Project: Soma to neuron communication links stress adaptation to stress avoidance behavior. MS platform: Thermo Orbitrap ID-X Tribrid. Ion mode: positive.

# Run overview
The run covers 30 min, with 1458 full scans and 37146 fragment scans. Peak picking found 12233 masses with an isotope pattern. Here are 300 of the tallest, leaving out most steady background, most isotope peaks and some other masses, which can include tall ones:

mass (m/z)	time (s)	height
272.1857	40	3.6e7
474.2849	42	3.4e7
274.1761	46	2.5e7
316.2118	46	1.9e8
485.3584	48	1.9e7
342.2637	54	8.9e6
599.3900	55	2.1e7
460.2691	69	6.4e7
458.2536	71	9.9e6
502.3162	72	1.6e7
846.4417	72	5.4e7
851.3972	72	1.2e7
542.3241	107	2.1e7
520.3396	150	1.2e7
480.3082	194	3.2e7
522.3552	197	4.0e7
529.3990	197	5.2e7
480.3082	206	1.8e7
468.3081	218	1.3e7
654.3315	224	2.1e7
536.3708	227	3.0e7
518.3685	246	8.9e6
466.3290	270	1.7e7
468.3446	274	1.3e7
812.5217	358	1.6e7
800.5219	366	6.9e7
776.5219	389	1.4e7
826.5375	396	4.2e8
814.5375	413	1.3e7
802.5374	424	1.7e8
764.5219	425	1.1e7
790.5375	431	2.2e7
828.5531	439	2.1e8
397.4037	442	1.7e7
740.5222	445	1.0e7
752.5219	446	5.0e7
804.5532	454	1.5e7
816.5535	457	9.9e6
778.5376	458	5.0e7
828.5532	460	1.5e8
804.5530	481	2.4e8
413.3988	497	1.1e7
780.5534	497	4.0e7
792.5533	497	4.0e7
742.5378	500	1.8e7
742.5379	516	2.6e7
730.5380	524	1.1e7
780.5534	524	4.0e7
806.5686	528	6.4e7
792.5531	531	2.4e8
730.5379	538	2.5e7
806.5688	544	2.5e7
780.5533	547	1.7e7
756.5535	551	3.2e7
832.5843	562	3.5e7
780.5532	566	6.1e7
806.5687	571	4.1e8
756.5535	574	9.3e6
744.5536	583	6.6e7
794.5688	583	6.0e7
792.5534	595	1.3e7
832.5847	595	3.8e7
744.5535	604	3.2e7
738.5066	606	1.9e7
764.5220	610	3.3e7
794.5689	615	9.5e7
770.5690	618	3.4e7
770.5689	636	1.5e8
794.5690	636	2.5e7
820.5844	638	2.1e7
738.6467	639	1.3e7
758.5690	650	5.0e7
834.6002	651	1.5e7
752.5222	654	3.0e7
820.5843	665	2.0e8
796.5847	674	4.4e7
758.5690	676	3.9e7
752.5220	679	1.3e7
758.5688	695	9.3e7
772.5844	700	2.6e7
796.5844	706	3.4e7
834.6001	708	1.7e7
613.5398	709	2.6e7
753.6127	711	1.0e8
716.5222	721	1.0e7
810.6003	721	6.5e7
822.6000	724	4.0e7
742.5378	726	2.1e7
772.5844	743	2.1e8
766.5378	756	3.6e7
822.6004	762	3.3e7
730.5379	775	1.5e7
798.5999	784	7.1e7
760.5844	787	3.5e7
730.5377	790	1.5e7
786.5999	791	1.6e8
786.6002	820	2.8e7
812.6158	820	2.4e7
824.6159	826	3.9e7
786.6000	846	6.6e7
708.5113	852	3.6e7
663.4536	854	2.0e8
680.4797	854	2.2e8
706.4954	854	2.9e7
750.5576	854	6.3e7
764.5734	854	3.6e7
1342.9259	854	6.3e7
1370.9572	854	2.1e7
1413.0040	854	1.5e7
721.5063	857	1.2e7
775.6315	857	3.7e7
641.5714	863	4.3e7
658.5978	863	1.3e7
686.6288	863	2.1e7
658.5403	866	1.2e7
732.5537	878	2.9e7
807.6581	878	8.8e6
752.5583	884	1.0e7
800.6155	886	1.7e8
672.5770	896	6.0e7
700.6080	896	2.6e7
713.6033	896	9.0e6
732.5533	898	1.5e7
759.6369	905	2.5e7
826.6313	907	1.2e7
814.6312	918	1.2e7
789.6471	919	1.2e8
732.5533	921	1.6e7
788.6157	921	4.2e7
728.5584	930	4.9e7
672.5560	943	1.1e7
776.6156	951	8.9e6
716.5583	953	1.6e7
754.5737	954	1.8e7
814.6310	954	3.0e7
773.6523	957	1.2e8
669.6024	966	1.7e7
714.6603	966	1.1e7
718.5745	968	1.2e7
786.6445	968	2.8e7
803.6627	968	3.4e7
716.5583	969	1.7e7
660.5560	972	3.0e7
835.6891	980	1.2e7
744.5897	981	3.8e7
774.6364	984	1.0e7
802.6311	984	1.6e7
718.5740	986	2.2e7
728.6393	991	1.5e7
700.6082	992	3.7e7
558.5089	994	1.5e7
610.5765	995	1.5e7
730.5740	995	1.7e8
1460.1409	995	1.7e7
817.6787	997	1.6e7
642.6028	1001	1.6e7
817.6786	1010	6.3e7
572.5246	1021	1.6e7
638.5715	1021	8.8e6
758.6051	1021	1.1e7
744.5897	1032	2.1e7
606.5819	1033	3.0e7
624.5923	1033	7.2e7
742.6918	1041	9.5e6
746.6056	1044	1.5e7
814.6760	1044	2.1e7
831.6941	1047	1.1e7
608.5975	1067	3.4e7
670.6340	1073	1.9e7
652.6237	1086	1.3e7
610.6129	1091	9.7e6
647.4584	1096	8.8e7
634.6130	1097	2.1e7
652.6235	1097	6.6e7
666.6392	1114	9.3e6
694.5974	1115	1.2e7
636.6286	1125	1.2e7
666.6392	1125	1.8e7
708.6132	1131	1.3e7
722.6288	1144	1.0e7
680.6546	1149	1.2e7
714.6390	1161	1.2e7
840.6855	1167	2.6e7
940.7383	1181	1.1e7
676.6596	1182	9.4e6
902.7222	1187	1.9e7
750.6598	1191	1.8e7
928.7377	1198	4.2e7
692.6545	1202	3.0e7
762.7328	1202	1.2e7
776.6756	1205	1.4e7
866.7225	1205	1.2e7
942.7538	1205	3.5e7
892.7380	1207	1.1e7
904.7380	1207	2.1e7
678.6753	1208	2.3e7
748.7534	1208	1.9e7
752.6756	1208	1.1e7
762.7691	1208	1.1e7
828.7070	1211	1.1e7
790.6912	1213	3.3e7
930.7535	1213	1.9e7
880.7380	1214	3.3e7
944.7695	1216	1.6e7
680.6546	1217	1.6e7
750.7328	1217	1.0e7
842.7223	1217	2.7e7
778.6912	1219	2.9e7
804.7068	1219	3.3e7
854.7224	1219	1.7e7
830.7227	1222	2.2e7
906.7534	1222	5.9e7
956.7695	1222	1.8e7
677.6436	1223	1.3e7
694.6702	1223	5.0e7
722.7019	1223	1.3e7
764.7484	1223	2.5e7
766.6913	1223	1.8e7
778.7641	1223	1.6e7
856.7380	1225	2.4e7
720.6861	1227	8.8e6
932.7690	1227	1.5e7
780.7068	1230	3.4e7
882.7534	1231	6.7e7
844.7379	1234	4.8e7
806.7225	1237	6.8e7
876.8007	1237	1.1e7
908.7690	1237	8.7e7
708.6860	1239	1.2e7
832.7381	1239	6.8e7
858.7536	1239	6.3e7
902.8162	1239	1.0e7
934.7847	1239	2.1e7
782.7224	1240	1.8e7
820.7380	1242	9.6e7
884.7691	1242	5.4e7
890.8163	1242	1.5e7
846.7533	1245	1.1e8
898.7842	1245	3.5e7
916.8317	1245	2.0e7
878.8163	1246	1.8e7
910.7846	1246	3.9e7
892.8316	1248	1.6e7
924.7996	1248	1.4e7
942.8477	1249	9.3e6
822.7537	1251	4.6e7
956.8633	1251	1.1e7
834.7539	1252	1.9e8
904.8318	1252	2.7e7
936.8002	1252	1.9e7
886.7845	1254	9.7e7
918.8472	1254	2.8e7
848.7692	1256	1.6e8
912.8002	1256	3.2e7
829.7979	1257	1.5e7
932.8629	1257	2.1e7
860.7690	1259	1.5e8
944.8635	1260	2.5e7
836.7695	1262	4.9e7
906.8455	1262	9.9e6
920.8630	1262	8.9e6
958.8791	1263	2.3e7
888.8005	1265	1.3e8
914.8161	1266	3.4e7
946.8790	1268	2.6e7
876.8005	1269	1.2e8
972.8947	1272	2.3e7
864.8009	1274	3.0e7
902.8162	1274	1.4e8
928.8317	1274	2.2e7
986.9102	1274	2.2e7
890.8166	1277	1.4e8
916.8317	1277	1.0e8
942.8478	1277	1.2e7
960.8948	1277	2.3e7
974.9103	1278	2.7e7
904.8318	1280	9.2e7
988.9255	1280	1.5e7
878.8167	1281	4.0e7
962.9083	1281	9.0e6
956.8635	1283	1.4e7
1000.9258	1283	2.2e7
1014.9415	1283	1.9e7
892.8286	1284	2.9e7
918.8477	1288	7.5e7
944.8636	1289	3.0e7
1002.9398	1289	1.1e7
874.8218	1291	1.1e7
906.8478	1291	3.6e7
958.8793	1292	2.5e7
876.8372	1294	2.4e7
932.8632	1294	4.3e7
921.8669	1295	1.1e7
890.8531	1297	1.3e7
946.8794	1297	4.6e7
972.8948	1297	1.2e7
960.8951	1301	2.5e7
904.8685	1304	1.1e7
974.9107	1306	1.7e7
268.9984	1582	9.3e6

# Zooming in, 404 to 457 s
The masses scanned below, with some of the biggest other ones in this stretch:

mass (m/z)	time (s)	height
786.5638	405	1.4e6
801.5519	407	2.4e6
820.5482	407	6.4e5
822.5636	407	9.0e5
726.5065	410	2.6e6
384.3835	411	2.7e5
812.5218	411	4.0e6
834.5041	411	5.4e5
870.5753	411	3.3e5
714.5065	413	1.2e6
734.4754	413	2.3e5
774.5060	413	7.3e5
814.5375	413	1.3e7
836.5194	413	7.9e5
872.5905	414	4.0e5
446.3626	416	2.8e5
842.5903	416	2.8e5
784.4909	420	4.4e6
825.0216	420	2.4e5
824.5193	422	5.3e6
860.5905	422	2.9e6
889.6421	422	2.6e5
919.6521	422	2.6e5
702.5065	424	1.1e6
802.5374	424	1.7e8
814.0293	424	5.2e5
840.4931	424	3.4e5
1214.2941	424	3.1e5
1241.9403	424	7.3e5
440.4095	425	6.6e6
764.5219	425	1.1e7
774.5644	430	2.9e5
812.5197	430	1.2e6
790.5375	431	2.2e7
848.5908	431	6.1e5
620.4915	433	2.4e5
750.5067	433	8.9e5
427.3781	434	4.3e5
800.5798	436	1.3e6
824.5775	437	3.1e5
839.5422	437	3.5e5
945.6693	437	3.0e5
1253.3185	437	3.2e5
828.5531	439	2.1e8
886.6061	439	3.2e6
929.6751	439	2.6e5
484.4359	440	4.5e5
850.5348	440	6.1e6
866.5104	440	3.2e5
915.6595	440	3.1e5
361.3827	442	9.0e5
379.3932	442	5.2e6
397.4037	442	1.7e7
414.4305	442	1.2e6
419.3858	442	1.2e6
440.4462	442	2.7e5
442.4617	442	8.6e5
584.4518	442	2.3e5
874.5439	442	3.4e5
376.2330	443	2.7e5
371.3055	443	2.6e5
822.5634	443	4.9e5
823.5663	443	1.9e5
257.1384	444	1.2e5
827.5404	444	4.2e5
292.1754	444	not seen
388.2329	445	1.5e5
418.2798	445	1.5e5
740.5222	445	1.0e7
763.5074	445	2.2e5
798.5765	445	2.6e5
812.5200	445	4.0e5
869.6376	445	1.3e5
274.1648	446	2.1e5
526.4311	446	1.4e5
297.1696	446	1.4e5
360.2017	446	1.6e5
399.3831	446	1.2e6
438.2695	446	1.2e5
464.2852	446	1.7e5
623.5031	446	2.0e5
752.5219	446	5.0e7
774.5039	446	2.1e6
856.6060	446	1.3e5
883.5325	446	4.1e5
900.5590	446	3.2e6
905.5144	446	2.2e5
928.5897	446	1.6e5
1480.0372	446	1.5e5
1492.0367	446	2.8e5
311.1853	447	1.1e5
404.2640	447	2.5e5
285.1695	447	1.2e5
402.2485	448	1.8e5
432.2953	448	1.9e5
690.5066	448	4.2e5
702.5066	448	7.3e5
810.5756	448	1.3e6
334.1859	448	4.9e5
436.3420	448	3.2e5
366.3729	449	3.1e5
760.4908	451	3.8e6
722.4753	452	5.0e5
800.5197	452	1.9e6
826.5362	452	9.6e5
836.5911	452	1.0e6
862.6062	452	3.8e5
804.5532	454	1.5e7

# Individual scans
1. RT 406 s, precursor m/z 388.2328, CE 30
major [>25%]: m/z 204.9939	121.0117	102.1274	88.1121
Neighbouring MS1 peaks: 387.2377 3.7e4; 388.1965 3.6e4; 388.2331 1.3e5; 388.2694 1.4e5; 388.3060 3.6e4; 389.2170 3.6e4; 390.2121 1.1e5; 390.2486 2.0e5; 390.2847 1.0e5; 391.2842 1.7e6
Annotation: Ion formula probably C19H34NO7+. A better scan would help confirm this. The spectrum may be mixed.
Peaks:
  88.1121 C5H14N+
  102.1274 C6H16N+

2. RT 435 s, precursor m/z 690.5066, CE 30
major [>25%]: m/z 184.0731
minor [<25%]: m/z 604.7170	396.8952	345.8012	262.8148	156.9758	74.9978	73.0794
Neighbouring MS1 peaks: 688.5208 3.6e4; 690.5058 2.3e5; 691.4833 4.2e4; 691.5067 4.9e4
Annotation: Fragments are those of a phosphatidylcholine. Mass fits PC 29:1, C37H72NO8P, as [M+H]+.
Peaks:
  184.0731 C5H15NO4P+

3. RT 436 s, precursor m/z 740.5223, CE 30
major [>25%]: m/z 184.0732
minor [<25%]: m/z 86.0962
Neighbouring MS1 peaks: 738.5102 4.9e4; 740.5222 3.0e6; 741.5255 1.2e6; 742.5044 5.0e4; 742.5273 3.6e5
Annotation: Ion formula probably C41H75NO8P+.
Peaks:
  184.0732 C5H15NO4P+

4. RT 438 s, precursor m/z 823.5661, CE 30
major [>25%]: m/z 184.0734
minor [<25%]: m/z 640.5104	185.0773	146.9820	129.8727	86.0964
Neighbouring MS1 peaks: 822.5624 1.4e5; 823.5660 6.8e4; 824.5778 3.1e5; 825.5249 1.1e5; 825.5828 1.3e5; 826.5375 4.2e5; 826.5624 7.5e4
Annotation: Likely the lipid PC 38:5;O2 (C46H82NO10P, [M+H-H2O]+). What was isolated is the M+1 isotope of that ion.

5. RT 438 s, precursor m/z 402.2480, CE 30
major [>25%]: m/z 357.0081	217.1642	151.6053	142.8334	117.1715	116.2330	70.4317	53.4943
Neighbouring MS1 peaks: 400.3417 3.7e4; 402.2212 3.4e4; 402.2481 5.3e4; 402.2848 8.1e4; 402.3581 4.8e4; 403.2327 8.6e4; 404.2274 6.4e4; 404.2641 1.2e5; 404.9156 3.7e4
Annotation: Ion formula probably C20H36NO7+. Another ion of the same compound would help confirm this. Much of the strong signal is not assigned to this ion. The spectrum may be mixed.

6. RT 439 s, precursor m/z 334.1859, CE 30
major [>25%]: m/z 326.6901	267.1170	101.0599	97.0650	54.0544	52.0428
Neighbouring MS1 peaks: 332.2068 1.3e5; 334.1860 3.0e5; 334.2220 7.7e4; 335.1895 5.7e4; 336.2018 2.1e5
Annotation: Composition C15H28NO7+; not identified further. A better scan would help confirm this.

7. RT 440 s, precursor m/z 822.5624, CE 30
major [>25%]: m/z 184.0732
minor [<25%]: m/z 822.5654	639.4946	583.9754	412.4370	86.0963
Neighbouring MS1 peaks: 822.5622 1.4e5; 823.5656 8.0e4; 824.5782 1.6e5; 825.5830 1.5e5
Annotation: Ion formula probably C46H81NO9P+. A better scan would help confirm this.
Peaks:
  86.0963 C5H12N+
  184.0732 C5H15NO4P+
  639.4946 C34H72O8P+
  822.5654 precursor

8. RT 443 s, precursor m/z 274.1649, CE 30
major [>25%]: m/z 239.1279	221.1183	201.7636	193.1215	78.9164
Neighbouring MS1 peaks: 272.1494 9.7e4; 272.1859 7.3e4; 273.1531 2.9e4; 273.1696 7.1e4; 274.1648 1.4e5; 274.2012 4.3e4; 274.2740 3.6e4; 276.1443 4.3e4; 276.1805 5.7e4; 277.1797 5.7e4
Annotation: Ion formula probably C13H24NO5+.

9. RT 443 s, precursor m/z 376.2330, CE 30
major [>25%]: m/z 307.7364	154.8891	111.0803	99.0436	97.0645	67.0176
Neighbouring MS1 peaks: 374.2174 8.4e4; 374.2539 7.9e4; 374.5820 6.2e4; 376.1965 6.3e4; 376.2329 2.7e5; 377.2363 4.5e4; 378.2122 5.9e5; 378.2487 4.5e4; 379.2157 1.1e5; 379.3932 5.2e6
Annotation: Ion formula probably C18H34NO7+. A better scan would help confirm this.
Peaks:
  67.0176 C4H3O+
  97.0645 C6H9O+
  99.0436 C5H7O2+
  111.0803 C7H11O+

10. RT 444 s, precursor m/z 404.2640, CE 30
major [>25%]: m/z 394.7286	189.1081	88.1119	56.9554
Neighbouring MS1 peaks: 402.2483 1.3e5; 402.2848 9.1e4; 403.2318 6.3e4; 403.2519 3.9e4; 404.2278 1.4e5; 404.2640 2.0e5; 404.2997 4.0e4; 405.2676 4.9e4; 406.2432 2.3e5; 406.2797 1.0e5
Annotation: Ion formula probably C20H38NO7+. Another ion of the same compound would help confirm this. Much of the strong signal is not assigned to this ion.

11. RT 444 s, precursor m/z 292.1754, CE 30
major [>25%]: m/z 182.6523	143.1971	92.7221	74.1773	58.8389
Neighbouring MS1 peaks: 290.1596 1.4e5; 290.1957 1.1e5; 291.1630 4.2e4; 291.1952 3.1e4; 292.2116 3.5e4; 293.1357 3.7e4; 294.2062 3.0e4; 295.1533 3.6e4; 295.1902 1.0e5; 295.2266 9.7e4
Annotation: Ion formula probably C13H26NO6+. Another ion of the same compound would help confirm this. Much of the strong signal is not assigned to this ion.

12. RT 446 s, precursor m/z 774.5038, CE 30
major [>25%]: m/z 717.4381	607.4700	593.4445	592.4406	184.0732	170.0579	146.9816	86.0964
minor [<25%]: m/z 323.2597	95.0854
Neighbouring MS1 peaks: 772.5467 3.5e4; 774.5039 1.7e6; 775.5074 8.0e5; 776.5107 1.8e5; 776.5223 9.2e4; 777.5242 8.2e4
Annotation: C42H74NNaO8P+; most likely C42H74NO8P as [M+Na]+. No structure assigned. Likely class: Glycerophospholipids. A better scan would help confirm this.
Peaks:
  86.0964 C5H12N+
  95.0854 C7H11+
  146.9816 C2H5NaO4P+
  323.2597 C23H33N+•

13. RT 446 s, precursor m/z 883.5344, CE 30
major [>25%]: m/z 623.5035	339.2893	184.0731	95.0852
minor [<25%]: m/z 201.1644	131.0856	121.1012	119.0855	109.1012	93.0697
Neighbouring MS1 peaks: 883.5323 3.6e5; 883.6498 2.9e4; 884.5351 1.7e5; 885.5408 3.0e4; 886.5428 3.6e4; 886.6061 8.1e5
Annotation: Small ions: 131.0856 C10H11+, 121.1012 C9H13+, 119.0855 C9H11+, 109.1012 C8H13+, 95.0852 C7H11+, 93.0697 C7H9+. Formula: undetermined. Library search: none.

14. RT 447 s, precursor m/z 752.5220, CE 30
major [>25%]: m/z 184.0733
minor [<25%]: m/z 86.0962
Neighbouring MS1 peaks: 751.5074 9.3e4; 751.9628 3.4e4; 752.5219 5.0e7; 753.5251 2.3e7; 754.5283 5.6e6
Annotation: Appears at about the same time as scan 12, and the two masses fit one molecule, C42H74NO8P, as [M+Na]+ there and [M+H]+ here. Lipid PC 34:5 (C42H74NO8P, [M+H]+); chains and positions are not fixed.
Peaks:
  184.0733 C5H15NO4P+

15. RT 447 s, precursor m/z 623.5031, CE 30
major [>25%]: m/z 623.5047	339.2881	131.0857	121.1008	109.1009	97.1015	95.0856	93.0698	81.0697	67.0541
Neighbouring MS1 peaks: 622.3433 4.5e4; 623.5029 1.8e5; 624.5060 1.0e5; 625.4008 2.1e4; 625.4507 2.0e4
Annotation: Ion formula probably C41H67O4+.
Peaks:
  67.0541 C5H7+
  81.0697 C6H9+
  93.0698 C7H9+
  95.0856 C7H11+
  97.1015 C7H13+
  109.1009 C8H13+
  121.1008 C9H13+
  131.0857 C10H11+
  339.2881 C21H39O3+
  623.5047 precursor

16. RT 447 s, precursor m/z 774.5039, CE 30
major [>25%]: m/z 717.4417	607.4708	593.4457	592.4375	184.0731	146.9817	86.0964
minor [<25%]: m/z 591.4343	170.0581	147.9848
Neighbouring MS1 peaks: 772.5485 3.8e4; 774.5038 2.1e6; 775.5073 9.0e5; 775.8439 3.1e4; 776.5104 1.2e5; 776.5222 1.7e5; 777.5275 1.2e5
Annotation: Appears at about the same time as scan 14, and the two masses fit one molecule, C42H74NO8P, as [M+H]+ there and [M+Na]+ here. That would make the ion C42H74NNaO8P+.
Peaks:
  86.0964 C5H12N+
  146.9817 C2H5NaO4P+
  591.4343 C30H65NaO7P+
  607.4708 C40H63O4+

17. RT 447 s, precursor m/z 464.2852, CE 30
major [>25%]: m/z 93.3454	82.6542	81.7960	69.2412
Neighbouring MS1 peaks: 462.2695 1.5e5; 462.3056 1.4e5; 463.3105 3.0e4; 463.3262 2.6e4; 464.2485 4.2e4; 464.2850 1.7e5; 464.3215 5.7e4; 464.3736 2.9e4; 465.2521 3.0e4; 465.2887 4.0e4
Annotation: Ion formula probably C22H42NO9+. Another ion of the same compound would help confirm this. Much of the strong signal is not assigned to this ion.

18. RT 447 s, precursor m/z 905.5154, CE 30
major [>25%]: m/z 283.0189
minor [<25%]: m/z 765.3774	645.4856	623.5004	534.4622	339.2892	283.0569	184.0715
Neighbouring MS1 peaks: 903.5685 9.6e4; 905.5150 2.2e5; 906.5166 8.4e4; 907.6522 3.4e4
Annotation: Lipid PI 38:6 (C47H79O13P, [M+Na]+); chains and positions are not fixed.
Peaks:
  283.0189 C6H13NaO9P+
  339.2892 C21H39O3+

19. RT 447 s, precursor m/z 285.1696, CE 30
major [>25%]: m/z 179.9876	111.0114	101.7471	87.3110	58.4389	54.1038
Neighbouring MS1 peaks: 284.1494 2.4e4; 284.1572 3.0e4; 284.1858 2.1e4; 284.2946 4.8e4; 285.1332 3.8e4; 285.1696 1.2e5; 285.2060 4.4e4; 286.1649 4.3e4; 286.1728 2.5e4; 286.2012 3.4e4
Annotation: Ion formula probably C15H25O5+. Another ion of the same compound would help confirm this. Much of the strong signal is not assigned to this ion.

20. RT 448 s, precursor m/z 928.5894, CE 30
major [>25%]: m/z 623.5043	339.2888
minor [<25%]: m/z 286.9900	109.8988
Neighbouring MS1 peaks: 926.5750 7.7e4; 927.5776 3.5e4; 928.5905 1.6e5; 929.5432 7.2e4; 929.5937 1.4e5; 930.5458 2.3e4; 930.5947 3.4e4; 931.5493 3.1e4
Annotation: Ion formula probably C49H87NO13P+. A better scan would help confirm this.
Peaks:
  286.9900 C9H5NO10+•
  339.2888 C21H39O3+
  623.5043 C37H70NO4P+•

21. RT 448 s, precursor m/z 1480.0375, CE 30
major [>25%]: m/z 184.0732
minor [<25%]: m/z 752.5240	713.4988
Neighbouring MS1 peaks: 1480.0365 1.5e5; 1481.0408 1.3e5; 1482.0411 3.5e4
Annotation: Ion formula probably C82H149N2O16P2+.
Peaks:
  184.0732 C5H15NO4P+

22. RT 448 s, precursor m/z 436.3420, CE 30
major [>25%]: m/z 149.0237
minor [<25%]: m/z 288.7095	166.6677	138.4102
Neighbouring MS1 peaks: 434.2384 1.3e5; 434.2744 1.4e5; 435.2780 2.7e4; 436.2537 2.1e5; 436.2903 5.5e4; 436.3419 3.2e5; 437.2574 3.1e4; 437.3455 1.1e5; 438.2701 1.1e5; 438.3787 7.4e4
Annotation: Composition C26H46NO4+; not identified further. A better scan would help confirm this.
Peaks:
  149.0237 C8H5O3+
Ranked candidates for C26H42O4 [M+NH4]+:
  Dinonyl phthalate, CCCCCCCCCOC(=O)c1ccccc1C(=O)OCCCCCCCCC (0.09)
  2-octadecoxycarbonylbenzoic acid, CCCCCCCCCCCCCCCCCCOC(=O)c1ccccc1C(=O)O (0.03)
  Octyl decyl phthalate, CCCCCCCCCCOC(=O)c1ccccc1C(=O)OCCCCCCCC (0.03)
  not listed (0.85)

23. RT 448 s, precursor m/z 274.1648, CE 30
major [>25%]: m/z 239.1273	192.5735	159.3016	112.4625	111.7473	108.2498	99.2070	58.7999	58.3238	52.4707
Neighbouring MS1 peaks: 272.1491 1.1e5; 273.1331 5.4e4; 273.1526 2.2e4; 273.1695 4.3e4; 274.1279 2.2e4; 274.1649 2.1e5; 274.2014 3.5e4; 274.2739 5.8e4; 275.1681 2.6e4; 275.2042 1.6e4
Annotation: Composition C13H24NO5+; not identified further. A better scan would help confirm this. Much of the strong signal is not assigned to this ion.

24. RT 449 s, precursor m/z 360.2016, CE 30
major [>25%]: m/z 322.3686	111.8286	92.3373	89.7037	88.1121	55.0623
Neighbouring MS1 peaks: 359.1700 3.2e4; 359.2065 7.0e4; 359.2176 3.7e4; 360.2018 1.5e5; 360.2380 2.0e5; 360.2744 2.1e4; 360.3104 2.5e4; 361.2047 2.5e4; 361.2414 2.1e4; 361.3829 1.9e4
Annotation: Ion formula probably C17H30NO7+. Another ion of the same compound would help confirm this. Much of the strong signal is not assigned to this ion. The spectrum may be mixed.

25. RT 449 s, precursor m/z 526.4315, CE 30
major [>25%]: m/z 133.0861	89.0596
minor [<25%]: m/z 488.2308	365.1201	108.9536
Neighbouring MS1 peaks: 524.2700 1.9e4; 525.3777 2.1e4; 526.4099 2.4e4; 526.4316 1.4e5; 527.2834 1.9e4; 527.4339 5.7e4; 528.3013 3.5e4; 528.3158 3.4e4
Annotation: C27H60NO8+; most likely C27H56O8 as [M+NH4]+. No structure assigned. A better scan would help confirm this.
Ranked candidates for C27H56O8 [M+NH4]+:
  CCCCCCCCCCCCCOCCOCCOCCOCCOCCOCCOCCO (0.21)
  CCCCCCCCCCCC(C)OCCOCCOCCOCCOCCOCCOCCO (in silico) (0.05)
  not listed (0.74)

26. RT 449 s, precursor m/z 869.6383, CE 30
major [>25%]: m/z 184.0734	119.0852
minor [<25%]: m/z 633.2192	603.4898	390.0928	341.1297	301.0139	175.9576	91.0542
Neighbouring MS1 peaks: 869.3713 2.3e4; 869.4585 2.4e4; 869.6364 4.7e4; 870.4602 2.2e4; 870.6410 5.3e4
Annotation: Small ions: 119.0852 C9H11+, 91.0542 C7H7+. Formula: undetermined. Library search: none.

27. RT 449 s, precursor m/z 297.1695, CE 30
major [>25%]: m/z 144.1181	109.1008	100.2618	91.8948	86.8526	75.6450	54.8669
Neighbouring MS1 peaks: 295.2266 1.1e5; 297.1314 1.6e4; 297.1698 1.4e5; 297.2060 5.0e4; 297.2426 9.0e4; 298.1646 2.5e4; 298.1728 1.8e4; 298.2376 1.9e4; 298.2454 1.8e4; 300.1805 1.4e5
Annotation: Ion formula probably C16H25O5+. Another ion of the same compound would help confirm this. Much of the strong signal is not assigned to this ion. The spectrum may be mixed.

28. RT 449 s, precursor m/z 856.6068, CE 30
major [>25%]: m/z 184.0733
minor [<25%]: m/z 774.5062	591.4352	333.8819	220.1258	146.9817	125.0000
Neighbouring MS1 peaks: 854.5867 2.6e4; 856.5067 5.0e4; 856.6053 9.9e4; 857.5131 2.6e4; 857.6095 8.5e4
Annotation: Tentatively the lipid PS 41:3 (C47H86NO10P, [M+H]+). A better scan would help confirm this.
Peaks:
  125.0000 C2H6O4P+
  184.0733 C5H15NO4P+

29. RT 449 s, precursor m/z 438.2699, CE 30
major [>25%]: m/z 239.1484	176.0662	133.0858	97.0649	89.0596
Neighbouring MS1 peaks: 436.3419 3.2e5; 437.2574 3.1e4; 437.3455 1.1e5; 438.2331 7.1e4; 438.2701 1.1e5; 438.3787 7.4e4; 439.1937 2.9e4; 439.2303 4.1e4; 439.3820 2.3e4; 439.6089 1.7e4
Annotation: Ion formula probably C20H40NO9+. Another ion of the same compound would help confirm this. The spectrum may be mixed.
Peaks:
  89.0596 C4H9O2+
  97.0649 C6H9O+
  133.0858 C6H13O3+
  239.1484 C10H23O6+

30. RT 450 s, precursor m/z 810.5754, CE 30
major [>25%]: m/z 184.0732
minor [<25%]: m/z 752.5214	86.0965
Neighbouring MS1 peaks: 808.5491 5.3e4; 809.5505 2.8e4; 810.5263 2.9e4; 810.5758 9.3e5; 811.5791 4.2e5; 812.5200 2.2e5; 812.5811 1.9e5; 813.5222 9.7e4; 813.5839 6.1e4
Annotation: Ion formula probably C42H83NO11P+. What was isolated is the M+2 isotope of that ion.

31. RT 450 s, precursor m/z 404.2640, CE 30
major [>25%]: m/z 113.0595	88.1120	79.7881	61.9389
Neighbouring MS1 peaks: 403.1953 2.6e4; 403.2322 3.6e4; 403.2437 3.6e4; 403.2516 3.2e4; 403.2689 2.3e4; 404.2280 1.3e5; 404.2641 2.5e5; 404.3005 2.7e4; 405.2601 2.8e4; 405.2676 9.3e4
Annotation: Ion formula probably C20H38NO7+. Another ion of the same compound would help confirm this.
Peaks:
  88.1120 C5H14N+
  113.0595 C6H9O2+

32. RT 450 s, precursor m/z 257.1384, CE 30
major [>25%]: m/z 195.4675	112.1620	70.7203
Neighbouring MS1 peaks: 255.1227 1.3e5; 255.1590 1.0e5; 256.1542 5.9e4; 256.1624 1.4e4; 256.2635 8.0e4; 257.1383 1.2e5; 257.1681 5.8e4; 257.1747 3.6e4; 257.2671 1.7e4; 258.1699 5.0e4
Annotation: Ion formula probably C13H21O5+. Another ion of the same compound would help confirm this.

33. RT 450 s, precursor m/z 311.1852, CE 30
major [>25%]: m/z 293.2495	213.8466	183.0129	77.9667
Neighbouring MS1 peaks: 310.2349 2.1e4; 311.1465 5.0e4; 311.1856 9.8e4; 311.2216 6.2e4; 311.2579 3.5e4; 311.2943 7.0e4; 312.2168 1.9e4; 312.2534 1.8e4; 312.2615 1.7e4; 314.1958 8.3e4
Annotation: Ion formula probably C17H27O5+. Another ion of the same compound would help confirm this. Much of the strong signal is not assigned to this ion. The spectrum may be mixed.

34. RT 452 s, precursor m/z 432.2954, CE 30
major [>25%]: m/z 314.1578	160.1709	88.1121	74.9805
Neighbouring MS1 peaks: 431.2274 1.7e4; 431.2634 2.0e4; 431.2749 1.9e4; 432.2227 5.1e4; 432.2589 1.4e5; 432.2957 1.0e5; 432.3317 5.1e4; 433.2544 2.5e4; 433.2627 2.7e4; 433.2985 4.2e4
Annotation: Ion formula probably C22H42NO7+. A better scan would help confirm this. The spectrum may be mixed.

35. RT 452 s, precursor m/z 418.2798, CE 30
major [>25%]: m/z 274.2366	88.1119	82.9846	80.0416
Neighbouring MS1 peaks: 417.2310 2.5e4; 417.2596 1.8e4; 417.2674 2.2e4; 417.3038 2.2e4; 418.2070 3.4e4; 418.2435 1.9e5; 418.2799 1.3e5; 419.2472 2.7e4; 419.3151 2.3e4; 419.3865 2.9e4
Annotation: Ion formula probably C21H40NO7+. Another ion of the same compound would help confirm this. The spectrum may be mixed.
Peaks:
  88.1119 C5H14N+
  274.2366 C15H32NO3+

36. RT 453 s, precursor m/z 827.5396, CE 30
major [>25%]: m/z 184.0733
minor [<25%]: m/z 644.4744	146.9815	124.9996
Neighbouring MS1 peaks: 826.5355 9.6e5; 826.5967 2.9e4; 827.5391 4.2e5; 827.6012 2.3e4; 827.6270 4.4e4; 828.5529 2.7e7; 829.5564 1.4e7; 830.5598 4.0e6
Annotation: Composition C46H78NNaO8P+; not identified further. Likely class: Glycerophospholipids. What was isolated is the M+1 isotope of that ion.

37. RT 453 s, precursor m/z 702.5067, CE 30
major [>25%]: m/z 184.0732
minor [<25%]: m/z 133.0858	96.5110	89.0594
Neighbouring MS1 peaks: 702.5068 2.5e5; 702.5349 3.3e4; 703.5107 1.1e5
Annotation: C38H73NO8P+; most likely C38H72NO8P as [M+H]+. No structure assigned. Likely class: Glycerophospholipids.
Peaks:
  184.0732 C5H15NO4P+

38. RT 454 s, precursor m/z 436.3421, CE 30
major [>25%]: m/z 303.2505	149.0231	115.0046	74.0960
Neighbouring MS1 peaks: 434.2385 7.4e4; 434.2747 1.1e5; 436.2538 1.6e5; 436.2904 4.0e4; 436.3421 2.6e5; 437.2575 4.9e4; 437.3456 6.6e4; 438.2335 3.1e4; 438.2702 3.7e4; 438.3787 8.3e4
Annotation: Ion formula probably C26H46NO4+. A better scan would help confirm this.
Peaks:
  149.0231 C8H5O3+

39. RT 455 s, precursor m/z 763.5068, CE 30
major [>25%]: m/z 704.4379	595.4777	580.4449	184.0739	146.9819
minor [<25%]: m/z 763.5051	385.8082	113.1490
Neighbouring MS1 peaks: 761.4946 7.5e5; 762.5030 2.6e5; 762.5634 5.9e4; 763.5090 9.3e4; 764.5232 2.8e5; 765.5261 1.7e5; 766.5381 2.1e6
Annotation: Ion formula probably C41H74NNaO8P+. Likely class: Glycerophospholipids. What was isolated is the M+1 isotope of that ion.

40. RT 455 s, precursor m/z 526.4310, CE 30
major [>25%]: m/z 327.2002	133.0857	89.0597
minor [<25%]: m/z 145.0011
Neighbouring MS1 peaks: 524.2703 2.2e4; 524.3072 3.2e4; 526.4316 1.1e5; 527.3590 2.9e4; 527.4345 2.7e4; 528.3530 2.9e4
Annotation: Ion formula probably C27H60NO8+. Likely class: Organooxygen compounds.
Peaks:
  327.2002 C14H31O8+

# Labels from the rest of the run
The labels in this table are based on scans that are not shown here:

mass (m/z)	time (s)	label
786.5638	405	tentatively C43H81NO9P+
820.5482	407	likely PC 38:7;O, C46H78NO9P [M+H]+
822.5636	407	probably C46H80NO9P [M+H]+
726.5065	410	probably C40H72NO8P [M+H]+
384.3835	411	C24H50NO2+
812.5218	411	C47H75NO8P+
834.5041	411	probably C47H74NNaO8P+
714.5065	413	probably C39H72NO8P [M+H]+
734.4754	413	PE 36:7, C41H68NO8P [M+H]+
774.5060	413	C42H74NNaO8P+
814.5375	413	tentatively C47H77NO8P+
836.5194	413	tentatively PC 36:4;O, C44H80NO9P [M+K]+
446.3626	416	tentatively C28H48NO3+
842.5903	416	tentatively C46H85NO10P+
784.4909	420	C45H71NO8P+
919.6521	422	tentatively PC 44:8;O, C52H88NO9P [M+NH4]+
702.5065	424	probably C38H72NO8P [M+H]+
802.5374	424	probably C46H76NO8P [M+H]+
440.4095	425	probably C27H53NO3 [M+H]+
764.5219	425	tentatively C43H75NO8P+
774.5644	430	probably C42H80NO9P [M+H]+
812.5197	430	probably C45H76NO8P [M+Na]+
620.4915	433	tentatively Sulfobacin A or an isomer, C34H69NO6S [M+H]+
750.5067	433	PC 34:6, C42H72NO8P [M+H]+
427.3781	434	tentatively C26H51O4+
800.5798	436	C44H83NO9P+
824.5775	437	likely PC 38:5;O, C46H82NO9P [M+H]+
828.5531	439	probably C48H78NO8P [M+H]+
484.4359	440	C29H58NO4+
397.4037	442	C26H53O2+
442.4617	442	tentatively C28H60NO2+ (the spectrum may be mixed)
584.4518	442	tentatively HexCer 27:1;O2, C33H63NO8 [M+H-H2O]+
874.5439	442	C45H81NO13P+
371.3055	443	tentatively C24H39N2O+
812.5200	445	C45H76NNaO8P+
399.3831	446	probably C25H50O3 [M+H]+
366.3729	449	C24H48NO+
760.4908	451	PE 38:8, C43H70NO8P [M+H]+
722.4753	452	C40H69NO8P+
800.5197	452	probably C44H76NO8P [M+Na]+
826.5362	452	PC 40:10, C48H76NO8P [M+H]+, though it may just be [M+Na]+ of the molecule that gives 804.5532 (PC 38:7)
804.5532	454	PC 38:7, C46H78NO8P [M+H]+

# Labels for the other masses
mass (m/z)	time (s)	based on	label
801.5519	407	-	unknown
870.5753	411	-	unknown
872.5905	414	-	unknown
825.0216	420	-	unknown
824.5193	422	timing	probably [M+Na]+ of the molecule that gives 802.5374 (C46H76NO8P)
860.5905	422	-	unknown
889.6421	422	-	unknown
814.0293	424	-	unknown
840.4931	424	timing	probably [M+K]+ of the molecule that gives 802.5374 (C46H76NO8P)
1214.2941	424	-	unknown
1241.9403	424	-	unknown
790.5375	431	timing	probably [M+H]+ of the molecule that gives 812.5197 (C45H76NO8P)
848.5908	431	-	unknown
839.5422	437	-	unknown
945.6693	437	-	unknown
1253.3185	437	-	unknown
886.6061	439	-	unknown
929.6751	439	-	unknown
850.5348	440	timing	probably [M+Na]+ of the molecule that gives 828.5531 (C48H78NO8P)
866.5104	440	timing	probably [M+K]+ of the molecule that gives 828.5531 (C48H78NO8P)
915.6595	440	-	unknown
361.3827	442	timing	probably [M+H-2H2O]+ of the molecule that gives 397.4037 (C26H52O2)
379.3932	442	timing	probably [M+H-H2O]+ of the molecule that gives 397.4037 (C26H52O2)
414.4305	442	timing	probably [M+NH4]+ of the molecule that gives 397.4037 (C26H52O2)
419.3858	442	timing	probably [M+Na]+ of the molecule that gives 397.4037 (C26H52O2)
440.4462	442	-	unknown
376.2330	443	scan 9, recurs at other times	tentatively C18H34NO7+ (perhaps background, or a peak's tail)
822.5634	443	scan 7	tentatively C46H81NO9P+
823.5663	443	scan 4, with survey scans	probably an isotope peak of 822.5634
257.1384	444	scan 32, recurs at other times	tentatively C13H21O5+ (perhaps background, or a peak's tail)
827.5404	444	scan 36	perhaps an isotope peak of C46H78NNaO8P+
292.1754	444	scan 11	tentatively C13H26NO6+ (the spectrum may be mixed) (not in the survey scan, so doubtful)
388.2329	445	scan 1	tentatively C19H34NO7+ (the spectrum may be mixed)
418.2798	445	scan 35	tentatively C21H40NO7+ (the spectrum may be mixed)
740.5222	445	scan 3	tentatively C41H75NO8P+
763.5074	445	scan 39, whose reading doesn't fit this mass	unknown
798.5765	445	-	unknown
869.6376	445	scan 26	unknown
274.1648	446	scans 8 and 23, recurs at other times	tentatively C13H24NO5+ (perhaps background, or a peak's tail)
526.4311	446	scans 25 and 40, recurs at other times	probably C27H56O8 [M+NH4]+ (perhaps background, or a peak's tail)
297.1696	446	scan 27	tentatively C16H25O5+ (the spectrum may be mixed)
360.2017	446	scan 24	tentatively C17H30NO7+ (the spectrum may be mixed)
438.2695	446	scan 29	tentatively C20H40NO9+ (the spectrum may be mixed)
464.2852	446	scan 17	tentatively C22H42NO9+ (the spectrum may be mixed)
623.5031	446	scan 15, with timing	C41H67O4+, probably an in-source fragment of the molecule that gives 928.5897 (tentatively C49H87NO13P+)
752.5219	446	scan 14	PC 34:5, C42H74NO8P [M+H]+
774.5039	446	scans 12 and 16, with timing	probably [M+Na]+ of the molecule that gives 752.5219 (PC 34:5)
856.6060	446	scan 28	tentatively PS 41:3, C47H86NO10P [M+H]+
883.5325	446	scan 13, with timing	probably [M+H]+ of the molecule that gives 905.5144 (PI 38:6)
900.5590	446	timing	probably [M+NH4]+ of the molecule that gives 905.5144 (PI 38:6)
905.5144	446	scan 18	PI 38:6, C47H79O13P [M+Na]+
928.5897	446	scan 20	tentatively C49H87NO13P+
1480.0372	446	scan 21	tentatively C82H149N2O16P2+
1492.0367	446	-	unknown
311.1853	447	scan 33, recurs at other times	tentatively C17H27O5+ (the spectrum may be mixed) (perhaps background, or a peak's tail)
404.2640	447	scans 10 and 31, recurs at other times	tentatively C20H38NO7+ (the spectrum may be mixed) (perhaps background, or a peak's tail)
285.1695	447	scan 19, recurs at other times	tentatively C15H25O5+ (the spectrum may be mixed) (perhaps background, or a peak's tail)
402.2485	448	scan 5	tentatively C20H36NO7+ (the spectrum may be mixed)
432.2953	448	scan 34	tentatively C22H42NO7+ (the spectrum may be mixed)
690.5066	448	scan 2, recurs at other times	PC 29:1, C37H72NO8P [M+H]+ (perhaps background, or a peak's tail)
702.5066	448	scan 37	probably C38H72NO8P [M+H]+
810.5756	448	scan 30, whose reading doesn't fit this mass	unknown
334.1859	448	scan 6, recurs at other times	probably C15H28NO7+ (perhaps background, or a peak's tail)
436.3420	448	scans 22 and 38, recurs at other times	probably C26H46NO4+ (perhaps background, or a peak's tail)
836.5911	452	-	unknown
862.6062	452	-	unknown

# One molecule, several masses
- At 424 s, 3 masses probably come from one molecule, C46H76NO8P: 802.5374 [M+H]+, 824.5193 [M+Na]+ and 840.4931 [M+K]+.
- At 430 s, 2 masses probably come from one molecule, C45H76NO8P: 812.5197 [M+Na]+ and 790.5375 [M+H]+.
- At 439 s, 3 masses probably come from one molecule, C48H78NO8P: 828.5531 [M+H]+, 850.5348 [M+Na]+ and 866.5104 [M+K]+.
- At 442 s, 5 masses probably come from one molecule, C26H52O2: 397.4037 [M+H]+, 419.3858 [M+Na]+, 414.4305 [M+NH4]+, 379.3932 [M+H-H2O]+ and 361.3827 [M+H-2H2O]+.
- At 446 s, 2 masses probably come from one molecule, PC 34:5 (C42H74NO8P): 752.5219 [M+H]+ and 774.5039 [M+Na]+.
- At 446 s, 3 masses probably come from one molecule, PI 38:6 (C47H79O13P): 905.5144 [M+Na]+, 883.5325 [M+H]+ and 900.5590 [M+NH4]+.